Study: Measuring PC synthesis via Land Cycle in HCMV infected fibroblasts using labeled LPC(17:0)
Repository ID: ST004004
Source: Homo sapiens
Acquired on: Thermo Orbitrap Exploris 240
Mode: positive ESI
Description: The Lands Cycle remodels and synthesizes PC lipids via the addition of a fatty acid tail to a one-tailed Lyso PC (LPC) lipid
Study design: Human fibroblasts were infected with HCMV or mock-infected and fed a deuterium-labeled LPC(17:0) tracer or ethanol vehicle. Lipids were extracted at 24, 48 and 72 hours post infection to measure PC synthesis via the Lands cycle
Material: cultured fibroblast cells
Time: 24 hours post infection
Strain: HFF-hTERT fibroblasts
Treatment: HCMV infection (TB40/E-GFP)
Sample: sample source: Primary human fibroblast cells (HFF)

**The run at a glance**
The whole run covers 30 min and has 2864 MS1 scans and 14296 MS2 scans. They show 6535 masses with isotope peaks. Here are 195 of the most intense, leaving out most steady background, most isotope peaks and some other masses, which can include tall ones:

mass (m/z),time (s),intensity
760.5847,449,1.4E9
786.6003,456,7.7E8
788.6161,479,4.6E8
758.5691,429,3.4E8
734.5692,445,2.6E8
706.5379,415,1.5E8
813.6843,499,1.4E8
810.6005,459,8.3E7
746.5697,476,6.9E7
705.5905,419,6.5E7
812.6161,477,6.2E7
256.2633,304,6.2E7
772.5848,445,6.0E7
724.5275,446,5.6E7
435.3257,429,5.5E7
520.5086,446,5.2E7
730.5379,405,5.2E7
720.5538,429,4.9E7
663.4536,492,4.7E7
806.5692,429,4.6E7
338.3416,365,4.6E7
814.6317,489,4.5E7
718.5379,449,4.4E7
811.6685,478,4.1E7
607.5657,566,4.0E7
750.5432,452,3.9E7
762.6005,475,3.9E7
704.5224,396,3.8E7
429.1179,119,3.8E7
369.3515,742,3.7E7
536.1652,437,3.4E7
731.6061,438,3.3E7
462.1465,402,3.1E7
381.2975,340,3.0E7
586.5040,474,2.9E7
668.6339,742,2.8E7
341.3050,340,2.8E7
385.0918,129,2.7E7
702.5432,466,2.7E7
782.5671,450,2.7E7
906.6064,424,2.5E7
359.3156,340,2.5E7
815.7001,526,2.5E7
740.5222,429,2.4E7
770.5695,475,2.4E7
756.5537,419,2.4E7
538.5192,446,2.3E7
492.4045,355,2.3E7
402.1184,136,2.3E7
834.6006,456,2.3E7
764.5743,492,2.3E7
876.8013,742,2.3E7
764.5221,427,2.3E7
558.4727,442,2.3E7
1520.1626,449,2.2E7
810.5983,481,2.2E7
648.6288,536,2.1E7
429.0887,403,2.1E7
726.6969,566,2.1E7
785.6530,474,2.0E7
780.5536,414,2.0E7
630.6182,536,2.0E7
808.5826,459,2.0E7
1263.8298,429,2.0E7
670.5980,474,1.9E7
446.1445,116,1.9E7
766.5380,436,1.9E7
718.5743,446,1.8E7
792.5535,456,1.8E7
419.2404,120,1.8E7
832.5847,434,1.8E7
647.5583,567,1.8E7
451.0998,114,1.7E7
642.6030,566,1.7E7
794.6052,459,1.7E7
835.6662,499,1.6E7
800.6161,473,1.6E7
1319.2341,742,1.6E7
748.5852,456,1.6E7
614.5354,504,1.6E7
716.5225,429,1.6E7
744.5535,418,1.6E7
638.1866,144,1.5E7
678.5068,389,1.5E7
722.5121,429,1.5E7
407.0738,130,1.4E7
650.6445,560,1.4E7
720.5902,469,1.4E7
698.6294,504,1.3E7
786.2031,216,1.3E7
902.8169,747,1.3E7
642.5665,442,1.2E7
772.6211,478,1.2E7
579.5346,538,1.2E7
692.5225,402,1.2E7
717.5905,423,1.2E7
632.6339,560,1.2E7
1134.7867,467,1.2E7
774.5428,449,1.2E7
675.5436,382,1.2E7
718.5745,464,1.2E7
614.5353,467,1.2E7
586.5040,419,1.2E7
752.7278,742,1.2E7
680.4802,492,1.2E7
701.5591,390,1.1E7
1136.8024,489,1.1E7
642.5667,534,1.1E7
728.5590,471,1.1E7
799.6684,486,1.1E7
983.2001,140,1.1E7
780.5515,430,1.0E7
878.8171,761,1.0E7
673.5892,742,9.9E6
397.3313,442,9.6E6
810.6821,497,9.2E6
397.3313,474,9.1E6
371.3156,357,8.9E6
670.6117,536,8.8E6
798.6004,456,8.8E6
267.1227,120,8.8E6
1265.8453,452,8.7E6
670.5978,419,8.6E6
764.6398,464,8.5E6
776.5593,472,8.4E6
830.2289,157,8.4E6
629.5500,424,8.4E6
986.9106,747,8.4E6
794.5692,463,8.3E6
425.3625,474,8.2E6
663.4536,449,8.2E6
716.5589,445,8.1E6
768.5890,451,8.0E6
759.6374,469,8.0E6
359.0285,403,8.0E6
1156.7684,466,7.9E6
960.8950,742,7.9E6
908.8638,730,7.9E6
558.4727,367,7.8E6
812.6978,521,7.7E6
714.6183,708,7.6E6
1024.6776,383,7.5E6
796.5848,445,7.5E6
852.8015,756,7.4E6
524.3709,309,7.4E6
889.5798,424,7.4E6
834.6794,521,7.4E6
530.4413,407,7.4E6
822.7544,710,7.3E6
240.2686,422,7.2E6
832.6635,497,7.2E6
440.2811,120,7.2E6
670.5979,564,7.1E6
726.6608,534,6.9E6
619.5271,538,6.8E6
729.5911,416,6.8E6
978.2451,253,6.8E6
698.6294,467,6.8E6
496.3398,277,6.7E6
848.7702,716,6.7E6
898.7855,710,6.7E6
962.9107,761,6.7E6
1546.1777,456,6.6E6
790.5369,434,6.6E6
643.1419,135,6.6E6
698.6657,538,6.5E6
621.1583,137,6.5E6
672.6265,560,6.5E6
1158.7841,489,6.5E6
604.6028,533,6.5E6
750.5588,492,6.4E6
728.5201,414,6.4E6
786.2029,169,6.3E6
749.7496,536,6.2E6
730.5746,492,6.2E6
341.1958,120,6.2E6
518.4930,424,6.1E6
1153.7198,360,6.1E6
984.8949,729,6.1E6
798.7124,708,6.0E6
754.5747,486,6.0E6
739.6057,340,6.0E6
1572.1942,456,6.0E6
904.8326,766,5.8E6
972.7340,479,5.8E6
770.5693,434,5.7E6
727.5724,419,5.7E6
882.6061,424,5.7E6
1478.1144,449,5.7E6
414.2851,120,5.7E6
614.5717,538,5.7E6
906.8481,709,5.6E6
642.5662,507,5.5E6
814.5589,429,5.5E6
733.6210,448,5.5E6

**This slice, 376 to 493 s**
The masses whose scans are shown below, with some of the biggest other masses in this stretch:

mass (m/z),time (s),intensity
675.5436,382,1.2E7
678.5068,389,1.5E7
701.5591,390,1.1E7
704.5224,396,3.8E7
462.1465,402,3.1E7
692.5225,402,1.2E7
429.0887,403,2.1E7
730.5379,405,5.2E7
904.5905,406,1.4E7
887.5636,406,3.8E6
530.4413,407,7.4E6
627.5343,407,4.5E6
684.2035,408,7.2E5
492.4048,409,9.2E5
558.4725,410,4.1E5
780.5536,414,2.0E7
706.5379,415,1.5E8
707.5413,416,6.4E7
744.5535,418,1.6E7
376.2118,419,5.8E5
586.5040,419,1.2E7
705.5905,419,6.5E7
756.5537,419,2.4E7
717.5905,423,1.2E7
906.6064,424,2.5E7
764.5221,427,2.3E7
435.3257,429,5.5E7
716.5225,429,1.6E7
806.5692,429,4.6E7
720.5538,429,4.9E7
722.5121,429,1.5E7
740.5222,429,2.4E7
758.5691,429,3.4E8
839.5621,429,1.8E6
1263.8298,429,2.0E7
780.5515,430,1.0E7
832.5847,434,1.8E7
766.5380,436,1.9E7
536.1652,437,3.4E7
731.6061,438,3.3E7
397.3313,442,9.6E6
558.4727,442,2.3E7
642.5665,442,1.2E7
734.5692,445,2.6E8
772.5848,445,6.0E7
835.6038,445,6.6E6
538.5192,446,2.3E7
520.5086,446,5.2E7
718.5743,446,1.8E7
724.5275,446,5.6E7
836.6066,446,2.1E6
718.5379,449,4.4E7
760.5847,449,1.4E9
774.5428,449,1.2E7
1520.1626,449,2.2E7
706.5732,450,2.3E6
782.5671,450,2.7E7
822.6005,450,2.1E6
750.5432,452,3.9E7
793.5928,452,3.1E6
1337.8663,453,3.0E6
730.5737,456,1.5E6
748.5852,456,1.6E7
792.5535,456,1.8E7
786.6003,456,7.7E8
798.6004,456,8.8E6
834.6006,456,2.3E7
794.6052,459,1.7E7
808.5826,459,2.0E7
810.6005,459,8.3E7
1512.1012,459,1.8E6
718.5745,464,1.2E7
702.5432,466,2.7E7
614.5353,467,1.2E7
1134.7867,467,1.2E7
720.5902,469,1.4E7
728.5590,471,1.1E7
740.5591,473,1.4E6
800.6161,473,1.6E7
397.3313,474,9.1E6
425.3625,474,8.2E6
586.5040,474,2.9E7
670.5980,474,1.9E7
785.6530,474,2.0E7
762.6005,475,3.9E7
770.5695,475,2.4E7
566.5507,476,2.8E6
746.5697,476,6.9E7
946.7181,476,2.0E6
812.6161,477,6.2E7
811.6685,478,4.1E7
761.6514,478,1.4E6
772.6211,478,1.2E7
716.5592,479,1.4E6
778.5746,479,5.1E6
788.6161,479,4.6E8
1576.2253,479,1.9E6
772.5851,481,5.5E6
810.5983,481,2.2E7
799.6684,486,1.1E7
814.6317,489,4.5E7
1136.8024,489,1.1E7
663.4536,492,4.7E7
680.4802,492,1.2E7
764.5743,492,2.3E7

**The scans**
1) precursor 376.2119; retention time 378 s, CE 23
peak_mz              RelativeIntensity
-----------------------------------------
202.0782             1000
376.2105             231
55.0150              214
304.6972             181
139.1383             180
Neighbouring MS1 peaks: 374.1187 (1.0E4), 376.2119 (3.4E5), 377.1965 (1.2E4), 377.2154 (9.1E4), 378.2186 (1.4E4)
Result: Best ion formula, uncertain: C21H30NO5+. This ion alone may not settle the call. Confidence 0.73.
Fragment ions:
  202.0782 = C16H10+•
  376.2105 = C21H30NO5+ (precursor)

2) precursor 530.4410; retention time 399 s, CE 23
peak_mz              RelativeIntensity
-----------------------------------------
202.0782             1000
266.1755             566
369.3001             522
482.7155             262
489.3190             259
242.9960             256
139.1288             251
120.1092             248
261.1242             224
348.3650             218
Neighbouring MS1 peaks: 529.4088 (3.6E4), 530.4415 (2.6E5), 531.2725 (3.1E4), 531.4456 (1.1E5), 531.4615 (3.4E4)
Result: Best ion formula, uncertain: C30H60NO6+. A better scan would help confirm this.

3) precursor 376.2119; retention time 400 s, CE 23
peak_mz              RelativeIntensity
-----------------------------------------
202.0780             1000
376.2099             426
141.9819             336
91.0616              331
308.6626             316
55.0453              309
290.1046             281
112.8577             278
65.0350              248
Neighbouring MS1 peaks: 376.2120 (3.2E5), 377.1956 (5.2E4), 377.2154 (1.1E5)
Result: Best ion formula, uncertain: C21H30NO5+. This ion alone may not settle the call.

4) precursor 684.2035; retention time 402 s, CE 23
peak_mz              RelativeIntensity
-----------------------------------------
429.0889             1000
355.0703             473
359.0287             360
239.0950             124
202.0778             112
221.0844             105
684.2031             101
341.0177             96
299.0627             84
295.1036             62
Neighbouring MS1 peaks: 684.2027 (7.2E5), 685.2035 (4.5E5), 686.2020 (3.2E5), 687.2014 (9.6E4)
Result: Reads as siloxane background ion. Confidence 0.95.

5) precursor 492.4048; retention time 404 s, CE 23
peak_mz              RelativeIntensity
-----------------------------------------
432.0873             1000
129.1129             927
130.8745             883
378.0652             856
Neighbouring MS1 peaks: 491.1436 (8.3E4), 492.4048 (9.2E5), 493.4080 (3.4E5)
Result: Best ion formula, uncertain: C30H54NO4+. A better scan would help confirm this. Much of the strong signal is not assigned to this ion.

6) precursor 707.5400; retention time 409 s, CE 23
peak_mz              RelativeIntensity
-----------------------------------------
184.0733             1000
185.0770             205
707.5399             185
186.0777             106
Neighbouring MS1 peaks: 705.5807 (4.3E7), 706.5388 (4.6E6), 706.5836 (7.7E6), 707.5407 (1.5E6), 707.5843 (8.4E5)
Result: Likely the lipid PC 30:0 (C38H76NO8P, [M+H]+). What was isolated is the M+1 isotope of that ion. Confidence 0.72.

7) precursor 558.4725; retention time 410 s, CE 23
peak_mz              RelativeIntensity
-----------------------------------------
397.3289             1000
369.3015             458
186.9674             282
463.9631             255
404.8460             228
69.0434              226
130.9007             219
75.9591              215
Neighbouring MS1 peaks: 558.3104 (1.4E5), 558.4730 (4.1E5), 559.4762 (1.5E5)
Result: Best ion formula, uncertain: C32H64NO6+.

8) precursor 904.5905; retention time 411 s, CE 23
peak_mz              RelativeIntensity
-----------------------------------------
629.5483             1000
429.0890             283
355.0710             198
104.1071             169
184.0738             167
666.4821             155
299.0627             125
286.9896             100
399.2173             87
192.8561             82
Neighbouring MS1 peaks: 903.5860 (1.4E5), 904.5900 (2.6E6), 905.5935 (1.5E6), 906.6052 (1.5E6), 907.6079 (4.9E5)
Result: Likely the lipid PI 38:4 (C47H83O13P, [M+NH4]+). A better scan would help confirm this. Confidence 0.70.
Fragment ions:
  184.0738 = C5H15NO4P+
  399.2173 = C24H31O5+
  629.5483 = C41H73O4+

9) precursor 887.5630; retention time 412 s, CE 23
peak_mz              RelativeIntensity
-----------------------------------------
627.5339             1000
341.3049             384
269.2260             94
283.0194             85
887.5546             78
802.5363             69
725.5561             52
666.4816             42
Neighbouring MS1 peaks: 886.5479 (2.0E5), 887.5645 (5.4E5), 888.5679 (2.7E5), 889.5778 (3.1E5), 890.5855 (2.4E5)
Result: Tentatively the lipid PI 38:4 (C47H83O13P, [M+H]+). Confidence 0.57.
Fragment ions:
  269.2260 = C20H29+
  341.3049 = C21H41O3+
  627.5339 = C41H71O4+
  725.5561 = C42H77O9+
  887.5546 = C47H84O13P+ (precursor)

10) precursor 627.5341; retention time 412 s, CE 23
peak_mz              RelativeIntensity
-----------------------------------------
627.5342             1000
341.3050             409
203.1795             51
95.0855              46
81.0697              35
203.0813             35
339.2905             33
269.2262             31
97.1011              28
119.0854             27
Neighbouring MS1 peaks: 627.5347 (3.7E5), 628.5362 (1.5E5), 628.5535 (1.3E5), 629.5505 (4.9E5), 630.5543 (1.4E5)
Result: Comes out with scan 9, whose fragments include this mass, so it may be a piece broken off in the ion source. Without that clue: Best ion formula, uncertain: C41H71O4+.
Fragment ions:
  81.0697 = C6H9+
  95.0855 = C7H11+
  97.1011 = C7H13+
  119.0854 = C9H11+
  203.1795 = C15H23+
  269.2262 = C20H29+
  341.3050 = C21H41O3+
  627.5342 = C41H71O4+ (precursor)

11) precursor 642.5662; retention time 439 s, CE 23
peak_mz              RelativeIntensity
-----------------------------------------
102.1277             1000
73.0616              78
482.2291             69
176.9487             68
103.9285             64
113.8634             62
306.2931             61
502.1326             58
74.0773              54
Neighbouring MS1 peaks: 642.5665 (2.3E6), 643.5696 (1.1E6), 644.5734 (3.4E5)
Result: Composition C38H76NO6+; not identified further. A better scan would help confirm this. Confidence 0.97.

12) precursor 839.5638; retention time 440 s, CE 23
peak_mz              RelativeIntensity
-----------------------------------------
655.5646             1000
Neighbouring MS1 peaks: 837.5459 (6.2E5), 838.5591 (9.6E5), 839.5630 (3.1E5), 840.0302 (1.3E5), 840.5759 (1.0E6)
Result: Best ion formula, uncertain: C48H80NaO10+. Confidence 0.69.

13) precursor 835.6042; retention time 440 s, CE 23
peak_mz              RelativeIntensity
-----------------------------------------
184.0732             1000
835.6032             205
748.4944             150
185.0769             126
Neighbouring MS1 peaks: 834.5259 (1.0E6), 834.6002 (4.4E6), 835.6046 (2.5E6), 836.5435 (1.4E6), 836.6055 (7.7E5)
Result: Likely the lipid PC 40:6 (C48H84NO8P, [M+H]+). What was isolated is the M+1 isotope of that ion. Confidence 0.86.

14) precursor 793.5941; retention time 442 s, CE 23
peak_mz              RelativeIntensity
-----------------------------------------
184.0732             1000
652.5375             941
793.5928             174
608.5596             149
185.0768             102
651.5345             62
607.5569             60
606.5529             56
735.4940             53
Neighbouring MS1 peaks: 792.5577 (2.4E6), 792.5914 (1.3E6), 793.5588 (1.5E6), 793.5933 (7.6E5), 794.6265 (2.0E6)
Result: Likely the lipid PC O-38:6 (C46H82NO7P, [M+H]+). What was isolated is the M+1 isotope of that ion. Confidence 0.75. The spectrum may be mixed.

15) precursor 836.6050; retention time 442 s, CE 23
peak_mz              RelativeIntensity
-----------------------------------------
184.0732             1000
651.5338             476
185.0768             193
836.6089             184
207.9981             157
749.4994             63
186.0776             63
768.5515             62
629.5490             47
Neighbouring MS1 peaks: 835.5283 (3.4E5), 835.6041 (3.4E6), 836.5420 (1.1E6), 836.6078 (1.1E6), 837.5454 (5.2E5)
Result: Tentatively the lipid PC 40:6 (C48H84NO8P, [M+H]+). What was isolated is the M+2 isotope of that ion. Confidence 0.63.

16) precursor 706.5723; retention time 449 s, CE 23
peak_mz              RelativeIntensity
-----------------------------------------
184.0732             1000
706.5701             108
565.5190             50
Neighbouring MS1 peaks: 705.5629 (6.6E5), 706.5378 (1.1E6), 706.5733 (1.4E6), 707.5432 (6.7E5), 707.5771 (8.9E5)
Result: Tentatively the lipid PC O-31:0 (C39H80NO7P, [M+H]+). Confidence 0.54.
Fragment ions:
  184.0732 = C5H15NO4P+
  565.5190 = C36H69O4+
  706.5701 = C39H81NO7P+ (precursor)

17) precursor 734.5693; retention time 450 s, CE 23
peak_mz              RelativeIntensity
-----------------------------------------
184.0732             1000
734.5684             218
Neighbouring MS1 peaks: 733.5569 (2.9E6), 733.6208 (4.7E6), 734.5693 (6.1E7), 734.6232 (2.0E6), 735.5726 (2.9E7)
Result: Best ion formula, uncertain: C40H81NO8P+. This ion alone may not settle the call. Confidence 0.59.
Fragment ions:
  184.0732 = C5H15NO4P+
  734.5684 = C40H81NO8P+ (precursor)

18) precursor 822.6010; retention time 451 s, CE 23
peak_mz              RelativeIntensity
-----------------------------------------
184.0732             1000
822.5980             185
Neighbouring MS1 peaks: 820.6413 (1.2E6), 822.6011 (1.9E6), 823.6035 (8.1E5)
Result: Best ion formula, uncertain: C47H85NO8P+.
Fragment ions:
  184.0732 = C5H15NO4P+
  822.5980 = C47H85NO8P+ (precursor)

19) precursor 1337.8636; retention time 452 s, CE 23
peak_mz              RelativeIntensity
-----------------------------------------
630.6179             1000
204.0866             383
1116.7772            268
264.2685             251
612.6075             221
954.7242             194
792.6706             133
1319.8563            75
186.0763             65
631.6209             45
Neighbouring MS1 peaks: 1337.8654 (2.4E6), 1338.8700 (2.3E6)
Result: Composition C68H125N2O23+; not identified further. Much of the strong signal is not assigned to this ion.

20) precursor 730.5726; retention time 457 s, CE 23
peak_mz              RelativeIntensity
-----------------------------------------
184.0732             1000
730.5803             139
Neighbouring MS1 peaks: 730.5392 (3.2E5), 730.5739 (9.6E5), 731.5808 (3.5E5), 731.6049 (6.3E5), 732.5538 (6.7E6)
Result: Ion C41H81NO7P+, likely [M+H]+ of C41H80NO7P; structure open. Confidence 0.98. Likely class: Glycerophospholipids.
Fragment ions:
  184.0732 = C5H15NO4P+
  730.5803 = C41H81NO7P+ (precursor)

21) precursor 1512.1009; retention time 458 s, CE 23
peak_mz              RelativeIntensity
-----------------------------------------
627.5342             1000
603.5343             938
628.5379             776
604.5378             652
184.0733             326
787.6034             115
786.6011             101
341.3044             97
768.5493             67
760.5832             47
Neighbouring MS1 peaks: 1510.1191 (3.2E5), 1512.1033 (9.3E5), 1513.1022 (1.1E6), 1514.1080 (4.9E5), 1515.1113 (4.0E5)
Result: Best ion formula, uncertain: C84H157N2O16P2+. This ion alone may not settle the call. Much of the strong signal is not assigned to this ion.

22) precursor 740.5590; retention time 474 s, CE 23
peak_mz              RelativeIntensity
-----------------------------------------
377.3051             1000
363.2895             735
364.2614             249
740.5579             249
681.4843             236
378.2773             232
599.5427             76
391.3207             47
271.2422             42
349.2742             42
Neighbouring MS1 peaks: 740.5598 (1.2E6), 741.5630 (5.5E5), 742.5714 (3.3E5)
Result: Ion C42H79NO7P+, likely [M+H]+ of C42H78NO7P; structure open. Confidence 0.97. Likely class: Glycerophospholipids.
Fragment ions:
  271.2422 = C20H31+
  349.2742 = C22H37O3+
  363.2895 = C23H39O3+
  364.2614 = C18H39NO4P+
  377.3051 = C24H41O3+
  378.2773 = C19H41NO4P+
  391.3207 = C25H43O3+
  681.4843 = C39H70O7P+ (C3H9N lost)
  740.5579 = C42H79NO7P+ (precursor)

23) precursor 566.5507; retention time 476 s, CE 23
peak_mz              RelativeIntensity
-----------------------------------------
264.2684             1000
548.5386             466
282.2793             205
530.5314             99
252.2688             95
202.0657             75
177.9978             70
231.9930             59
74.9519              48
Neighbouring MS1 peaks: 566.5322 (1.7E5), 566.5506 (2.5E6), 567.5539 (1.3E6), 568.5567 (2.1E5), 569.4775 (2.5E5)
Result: Lipid: Cer 18:1;O2/18:0 (C36H71NO3, [M+H]+). Double-bond positions are not determined.
Fragment ions:
  252.2688 = C17H34N+
  264.2684 = C18H34N+
  282.2793 = C18H36NO+
  548.5386 = C36H70NO2+ (H2O lost)

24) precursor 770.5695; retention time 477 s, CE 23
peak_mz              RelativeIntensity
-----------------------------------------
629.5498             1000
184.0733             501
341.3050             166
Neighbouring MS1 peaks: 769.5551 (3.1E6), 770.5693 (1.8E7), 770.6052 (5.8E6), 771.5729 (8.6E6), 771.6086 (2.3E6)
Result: Composition C43H81NO8P+; not identified further. Confidence 1.00. Likely class: Glycerophospholipids.
Fragment ions:
  184.0733 = C5H15NO4P+
  341.3050 = C21H41O3+
  629.5498 = C41H73O4+

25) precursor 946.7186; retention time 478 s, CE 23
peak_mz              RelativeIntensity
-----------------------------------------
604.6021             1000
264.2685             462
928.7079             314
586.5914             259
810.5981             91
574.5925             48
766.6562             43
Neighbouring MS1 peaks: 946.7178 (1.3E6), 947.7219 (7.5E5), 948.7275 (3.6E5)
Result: Ion C52H100NO13+, likely [M+H]+ of C52H99NO13; structure open. Confidence 0.96. Likely class: Sphingolipids.
Fragment ions:
  264.2685 = C18H34N+
  574.5925 = C39H76NO+
  586.5914 = C40H76NO+
  604.6021 = C40H78NO2+
  766.6562 = C46H88NO7+
  928.7079 = C52H98NO12+ (H2O lost)

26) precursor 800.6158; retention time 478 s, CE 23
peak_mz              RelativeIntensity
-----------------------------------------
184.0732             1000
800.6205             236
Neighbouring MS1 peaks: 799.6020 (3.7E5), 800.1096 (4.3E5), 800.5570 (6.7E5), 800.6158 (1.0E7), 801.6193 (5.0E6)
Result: Ion C45H87NO8P+, likely [M+H]+ of C45H86NO8P; structure open. Confidence 0.90. Likely class: Glycerophospholipids.
Fragment ions:
  184.0732 = C5H15NO4P+
  800.6205 = C45H87NO8P+ (precursor)

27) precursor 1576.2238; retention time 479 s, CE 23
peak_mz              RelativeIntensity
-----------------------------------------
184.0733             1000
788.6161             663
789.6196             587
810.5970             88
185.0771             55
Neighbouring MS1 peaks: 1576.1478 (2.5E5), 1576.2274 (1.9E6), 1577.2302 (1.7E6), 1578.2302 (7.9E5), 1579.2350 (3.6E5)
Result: Best ion formula, uncertain: C88H173N2O16P2+. This ion alone may not settle the call. Much of the strong signal is not assigned to this ion.

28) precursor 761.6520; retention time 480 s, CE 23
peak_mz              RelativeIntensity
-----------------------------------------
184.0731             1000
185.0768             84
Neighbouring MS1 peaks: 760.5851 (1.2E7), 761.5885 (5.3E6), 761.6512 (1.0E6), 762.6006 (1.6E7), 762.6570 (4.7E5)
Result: Lipid SM 38:0;O2 (C43H89N2O6P, [M+H]+); chains and positions are not fixed. Confidence 0.98.
Fragment ions:
  184.0731 = C5H15NO4P+

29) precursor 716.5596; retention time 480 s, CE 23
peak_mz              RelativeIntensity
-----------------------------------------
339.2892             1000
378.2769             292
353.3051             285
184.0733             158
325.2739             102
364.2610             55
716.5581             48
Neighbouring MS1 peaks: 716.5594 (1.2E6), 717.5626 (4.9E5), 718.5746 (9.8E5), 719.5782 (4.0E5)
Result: Ion C40H79NO7P+, likely [M+H]+ of C40H78NO7P; structure open. Confidence 0.97. Likely class: Glycerophospholipids.
Fragment ions:
  184.0733 = C5H15NO4P+
  325.2739 = C20H37O3+
  339.2892 = C21H39O3+
  353.3051 = C22H41O3+
  364.2610 = C18H39NO4P+
  378.2769 = C19H41NO4P+
  716.5581 = C40H79NO7P+ (precursor)

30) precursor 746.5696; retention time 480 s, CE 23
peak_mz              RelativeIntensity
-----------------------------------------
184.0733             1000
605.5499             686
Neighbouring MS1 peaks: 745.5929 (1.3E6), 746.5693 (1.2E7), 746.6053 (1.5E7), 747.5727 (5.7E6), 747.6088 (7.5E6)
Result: Composition C41H81NO8P+; not identified further. Confidence 1.00. Likely class: Glycerophospholipids.
Fragment ions:
  184.0733 = C5H15NO4P+
  605.5499 = C39H73O4+

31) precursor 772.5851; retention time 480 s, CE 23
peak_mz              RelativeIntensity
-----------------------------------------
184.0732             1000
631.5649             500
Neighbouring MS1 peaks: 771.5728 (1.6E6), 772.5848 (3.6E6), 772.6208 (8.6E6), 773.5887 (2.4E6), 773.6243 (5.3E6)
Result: Composition C43H83NO8P+; not identified further. Confidence 1.00. Likely class: Glycerophospholipids.
Fragment ions:
  184.0732 = C5H15NO4P+
  631.5649 = C41H75O4+

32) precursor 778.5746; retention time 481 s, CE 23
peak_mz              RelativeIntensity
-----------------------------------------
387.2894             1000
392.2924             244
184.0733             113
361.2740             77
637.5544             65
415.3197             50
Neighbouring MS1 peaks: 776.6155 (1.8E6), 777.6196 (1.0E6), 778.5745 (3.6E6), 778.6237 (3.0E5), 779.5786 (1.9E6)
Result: Composition C45H81NO7P+; not identified further. Confidence 1.00.
Fragment ions:
  184.0733 = C5H15NO4P+
  361.2740 = C23H37O3+
  387.2894 = C25H39O3+
  392.2924 = C20H43NO4P+
  415.3197 = C27H43O3+
  637.5544 = C43H73O3+

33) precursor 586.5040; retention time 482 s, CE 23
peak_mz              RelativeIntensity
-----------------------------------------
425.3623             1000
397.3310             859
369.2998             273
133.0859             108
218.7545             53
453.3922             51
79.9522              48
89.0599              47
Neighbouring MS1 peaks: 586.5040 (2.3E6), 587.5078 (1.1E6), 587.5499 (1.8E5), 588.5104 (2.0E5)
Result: Ion C34H68NO6+, likely [M+NH4]+ of C34H64O6; structure open. Confidence 1.00. Likely class: Glycerolipids.
Fragment ions:
  369.2998 = C22H41O4+
  397.3310 = C24H45O4+
  425.3623 = C26H49O4+

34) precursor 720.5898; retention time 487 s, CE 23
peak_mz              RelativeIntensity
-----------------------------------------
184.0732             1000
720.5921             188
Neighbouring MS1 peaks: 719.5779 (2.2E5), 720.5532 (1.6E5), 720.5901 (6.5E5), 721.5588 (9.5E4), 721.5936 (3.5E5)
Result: Composition C40H83NO7P+; not identified further. Confidence 0.99. Likely class: Glycerophospholipids.
Fragment ions:
  184.0732 = C5H15NO4P+
  720.5921 = C40H83NO7P+ (precursor)

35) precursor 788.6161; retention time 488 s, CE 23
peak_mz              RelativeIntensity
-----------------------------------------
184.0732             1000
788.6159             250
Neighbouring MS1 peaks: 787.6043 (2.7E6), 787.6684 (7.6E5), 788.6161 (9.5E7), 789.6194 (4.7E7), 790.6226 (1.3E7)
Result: Likely the lipid PC 36:1 (C44H86NO8P, [M+H]+). A better scan would help confirm this. Confidence 0.88.
Fragment ions:
  184.0732 = C5H15NO4P+
  788.6159 = C44H87NO8P+ (precursor)

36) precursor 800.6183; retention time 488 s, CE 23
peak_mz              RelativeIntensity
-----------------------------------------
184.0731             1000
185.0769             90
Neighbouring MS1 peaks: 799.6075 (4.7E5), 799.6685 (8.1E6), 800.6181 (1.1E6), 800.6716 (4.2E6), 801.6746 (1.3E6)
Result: Ion C45H87NO8P+, likely [M+H]+ of C45H86NO8P; structure open. Confidence 0.96. Likely class: Glycerophospholipids.
Fragment ions:
  184.0731 = C5H15NO4P+

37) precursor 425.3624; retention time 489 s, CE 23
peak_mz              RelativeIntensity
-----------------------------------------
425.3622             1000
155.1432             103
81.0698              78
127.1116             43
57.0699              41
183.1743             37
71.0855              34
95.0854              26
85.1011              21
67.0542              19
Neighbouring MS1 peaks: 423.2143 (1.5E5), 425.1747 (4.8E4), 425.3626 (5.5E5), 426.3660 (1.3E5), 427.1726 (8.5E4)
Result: Comes out with scan 33, which has this ion among its fragments, so it may be a piece formed before the scan. From this scan alone: Composition C26H49O4+; not identified further. May be an in-source fragment. Confidence 1.00.
Fragment ions:
  57.0699 = C4H9+
  67.0542 = C5H7+
  71.0855 = C5H11+
  81.0698 = C6H9+
  85.1011 = C6H13+
  95.0854 = C7H11+
  127.1116 = C8H15O+
  155.1432 = C10H19O+
  183.1743 = C12H23O+
  425.3622 = C26H49O4+ (precursor)

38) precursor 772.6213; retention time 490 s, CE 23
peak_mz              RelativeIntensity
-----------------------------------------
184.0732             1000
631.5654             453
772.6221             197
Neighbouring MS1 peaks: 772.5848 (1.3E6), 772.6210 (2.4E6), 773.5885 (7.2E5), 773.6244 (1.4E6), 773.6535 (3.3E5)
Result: Lipid PC O-36:2 (C44H86NO7P, [M+H]+); chains and positions are not fixed. Confidence 0.99.
Fragment ions:
  184.0732 = C5H15NO4P+
  631.5654 = C41H75O4+
  772.6221 = C44H87NO7P+ (precursor)

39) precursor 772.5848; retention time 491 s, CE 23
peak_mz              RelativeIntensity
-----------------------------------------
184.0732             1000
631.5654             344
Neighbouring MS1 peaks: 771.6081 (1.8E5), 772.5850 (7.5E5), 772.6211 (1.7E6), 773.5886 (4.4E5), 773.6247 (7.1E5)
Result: Composition C43H83NO8P+; not identified further. Confidence 0.97.
Fragment ions:
  184.0732 = C5H15NO4P+
  631.5654 = C41H75O4+

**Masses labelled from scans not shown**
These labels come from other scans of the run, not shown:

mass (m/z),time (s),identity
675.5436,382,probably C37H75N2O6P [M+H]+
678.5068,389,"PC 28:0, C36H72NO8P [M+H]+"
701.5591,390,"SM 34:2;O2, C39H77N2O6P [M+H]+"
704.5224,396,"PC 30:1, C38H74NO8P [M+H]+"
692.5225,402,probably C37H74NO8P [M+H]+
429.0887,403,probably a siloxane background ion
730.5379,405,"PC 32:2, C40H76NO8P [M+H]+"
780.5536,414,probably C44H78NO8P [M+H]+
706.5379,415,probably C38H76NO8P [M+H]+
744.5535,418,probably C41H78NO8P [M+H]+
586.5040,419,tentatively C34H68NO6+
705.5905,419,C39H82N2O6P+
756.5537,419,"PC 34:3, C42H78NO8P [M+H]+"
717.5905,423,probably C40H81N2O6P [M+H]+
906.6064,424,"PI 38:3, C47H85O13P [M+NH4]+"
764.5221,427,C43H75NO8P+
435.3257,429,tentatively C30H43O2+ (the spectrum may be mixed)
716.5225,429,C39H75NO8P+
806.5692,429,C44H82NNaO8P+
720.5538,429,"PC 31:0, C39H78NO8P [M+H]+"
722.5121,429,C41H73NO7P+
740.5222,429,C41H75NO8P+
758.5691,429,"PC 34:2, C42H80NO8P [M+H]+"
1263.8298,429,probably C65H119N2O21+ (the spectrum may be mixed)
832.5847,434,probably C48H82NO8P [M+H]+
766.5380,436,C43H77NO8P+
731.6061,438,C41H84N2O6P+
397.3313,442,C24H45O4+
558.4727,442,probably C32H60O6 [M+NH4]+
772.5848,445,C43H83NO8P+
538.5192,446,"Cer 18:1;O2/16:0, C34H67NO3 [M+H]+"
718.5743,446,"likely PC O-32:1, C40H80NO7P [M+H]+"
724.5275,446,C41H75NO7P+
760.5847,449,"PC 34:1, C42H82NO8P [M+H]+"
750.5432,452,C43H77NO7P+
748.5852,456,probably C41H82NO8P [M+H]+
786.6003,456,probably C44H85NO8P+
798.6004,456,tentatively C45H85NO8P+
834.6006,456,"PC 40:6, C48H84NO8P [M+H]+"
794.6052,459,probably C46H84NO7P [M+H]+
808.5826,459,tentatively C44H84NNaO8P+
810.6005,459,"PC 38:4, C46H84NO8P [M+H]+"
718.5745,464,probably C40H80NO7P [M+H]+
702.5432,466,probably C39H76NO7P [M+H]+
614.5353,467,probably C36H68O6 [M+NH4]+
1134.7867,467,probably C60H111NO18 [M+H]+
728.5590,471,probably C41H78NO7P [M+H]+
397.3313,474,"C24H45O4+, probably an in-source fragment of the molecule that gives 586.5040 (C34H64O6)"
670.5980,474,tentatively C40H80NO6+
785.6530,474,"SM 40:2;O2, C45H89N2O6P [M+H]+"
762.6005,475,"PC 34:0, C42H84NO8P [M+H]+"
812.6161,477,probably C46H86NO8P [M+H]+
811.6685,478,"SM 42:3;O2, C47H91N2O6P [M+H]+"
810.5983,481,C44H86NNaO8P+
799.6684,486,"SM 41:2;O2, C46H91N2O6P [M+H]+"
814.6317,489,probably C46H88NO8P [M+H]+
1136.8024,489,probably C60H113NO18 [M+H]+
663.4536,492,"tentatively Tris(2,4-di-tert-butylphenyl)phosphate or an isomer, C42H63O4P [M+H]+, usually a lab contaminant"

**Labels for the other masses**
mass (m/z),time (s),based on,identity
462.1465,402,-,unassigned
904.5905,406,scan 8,"likely PI 38:4, C47H83O13P [M+NH4]+"
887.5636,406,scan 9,"tentatively PI 38:4, C47H83O13P [M+H]+"
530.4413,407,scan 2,tentatively C30H60NO6+
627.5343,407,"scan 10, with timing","C41H71O4+, probably an in-source fragment of the molecule that gives 887.5636 (tentatively PI 38:4)"
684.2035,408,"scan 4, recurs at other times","probably a siloxane background ion (perhaps background, or a peak's tail)"
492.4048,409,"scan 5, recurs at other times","tentatively C30H54NO4+ (the spectrum may be mixed) (perhaps background, or a peak's tail)"
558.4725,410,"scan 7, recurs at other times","tentatively C32H64NO6+ (perhaps background, or a peak's tail)"
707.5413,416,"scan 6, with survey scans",probably an isotope peak of 706.5379
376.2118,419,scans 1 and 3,tentatively C21H30NO5+
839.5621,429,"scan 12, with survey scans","probably an isotope peak of 838.5590, and not the ion that its scan alone suggests"
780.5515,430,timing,probably [M+Na]+ of the molecule that gives 758.5691 (PC 34:2)
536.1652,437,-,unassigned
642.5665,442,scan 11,probably C38H76NO6+
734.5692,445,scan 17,tentatively C40H81NO8P+
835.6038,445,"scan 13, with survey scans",probably an isotope peak of 834.6004
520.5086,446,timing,probably [M+H-H2O]+ of the molecule that gives 538.5192 (Cer 18:1;O2/16:0)
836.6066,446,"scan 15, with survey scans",probably an isotope peak of 834.6004
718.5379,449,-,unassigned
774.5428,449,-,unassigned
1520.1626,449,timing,probably [2M+H]+ of the molecule that gives 760.5847 (PC 34:1)
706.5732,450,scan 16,"tentatively PC O-31:0, C39H80NO7P [M+H]+"
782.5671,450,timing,probably [M+Na]+ of the molecule that gives 760.5847 (PC 34:1)
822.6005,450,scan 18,tentatively C47H85NO8P+
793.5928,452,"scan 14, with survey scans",probably an isotope peak of 792.5898
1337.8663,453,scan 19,probably C68H125N2O23+ (the spectrum may be mixed)
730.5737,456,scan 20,probably C41H80NO7P [M+H]+
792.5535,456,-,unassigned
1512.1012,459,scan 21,tentatively C84H157N2O16P2+ (the spectrum may be mixed)
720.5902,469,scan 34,C40H83NO7P+
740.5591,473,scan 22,probably C42H78NO7P [M+H]+
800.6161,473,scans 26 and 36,probably C45H86NO8P [M+H]+
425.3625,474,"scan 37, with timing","C26H49O4+, probably an in-source fragment of the molecule that gives 586.5040 (C34H64O6)"
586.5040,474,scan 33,probably C34H64O6 [M+NH4]+
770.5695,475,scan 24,C43H81NO8P+
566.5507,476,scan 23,"Cer 18:1;O2/18:0, C36H71NO3 [M+H]+"
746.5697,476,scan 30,C41H81NO8P+
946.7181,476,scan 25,probably C52H99NO13 [M+H]+
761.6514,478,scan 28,"SM 38:0;O2, C43H89N2O6P [M+H]+"
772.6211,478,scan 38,"PC O-36:2, C44H86NO7P [M+H]+"
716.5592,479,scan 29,probably C40H78NO7P [M+H]+
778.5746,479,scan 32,C45H81NO7P+
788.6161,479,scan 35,"likely PC 36:1, C44H86NO8P [M+H]+"
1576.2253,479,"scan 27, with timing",probably [2M+H]+ of the molecule that gives 788.6161 (likely PC 36:1)
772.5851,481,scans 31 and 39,C43H83NO8P+
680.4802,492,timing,"probably [M+NH4]+ of the molecule that gives 663.4536 (tentatively Tris(2,4-di-tert-butylphenyl)phosphate or an isomer), usually a lab contaminant"
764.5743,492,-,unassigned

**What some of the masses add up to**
- At 406 s, 2 masses probably come from one molecule, tentatively PI 38:4 (C47H83O13P): 887.5636 [M+H]+ and 627.5343 fragment.
- At 429 s, 2 masses probably come from one molecule, PC 34:2 (C42H80NO8P): 758.5691 [M+H]+ and 780.5515 [M+Na]+.
- At 446 s, 2 masses probably come from one molecule, Cer 18:1;O2/16:0 (C34H67NO3): 538.5192 [M+H]+ and 520.5086 [M+H-H2O]+.
- At 449 s, 3 masses probably come from one molecule, PC 34:1 (C42H82NO8P): 760.5847 [M+H]+, 782.5671 [M+Na]+ and 1520.1626 [2M+H]+.
- At 474 s, 3 masses probably come from one molecule, C34H64O6: 586.5040 [M+NH4]+, 397.3313 fragment and 425.3625 fragment.
- At 479 s, 2 masses probably come from one molecule, likely PC 36:1 (C44H86NO8P): 788.6161 [M+H]+ and 1576.2253 [2M+H]+.
- At 492 s, 2 masses probably come from one molecule, tentatively Tris(2,4-di-tert-butylphenyl)phosphate or an isomer (C42H63O4P), usually a lab contaminant: 663.4536 [M+H]+ and 680.4802 [M+NH4]+.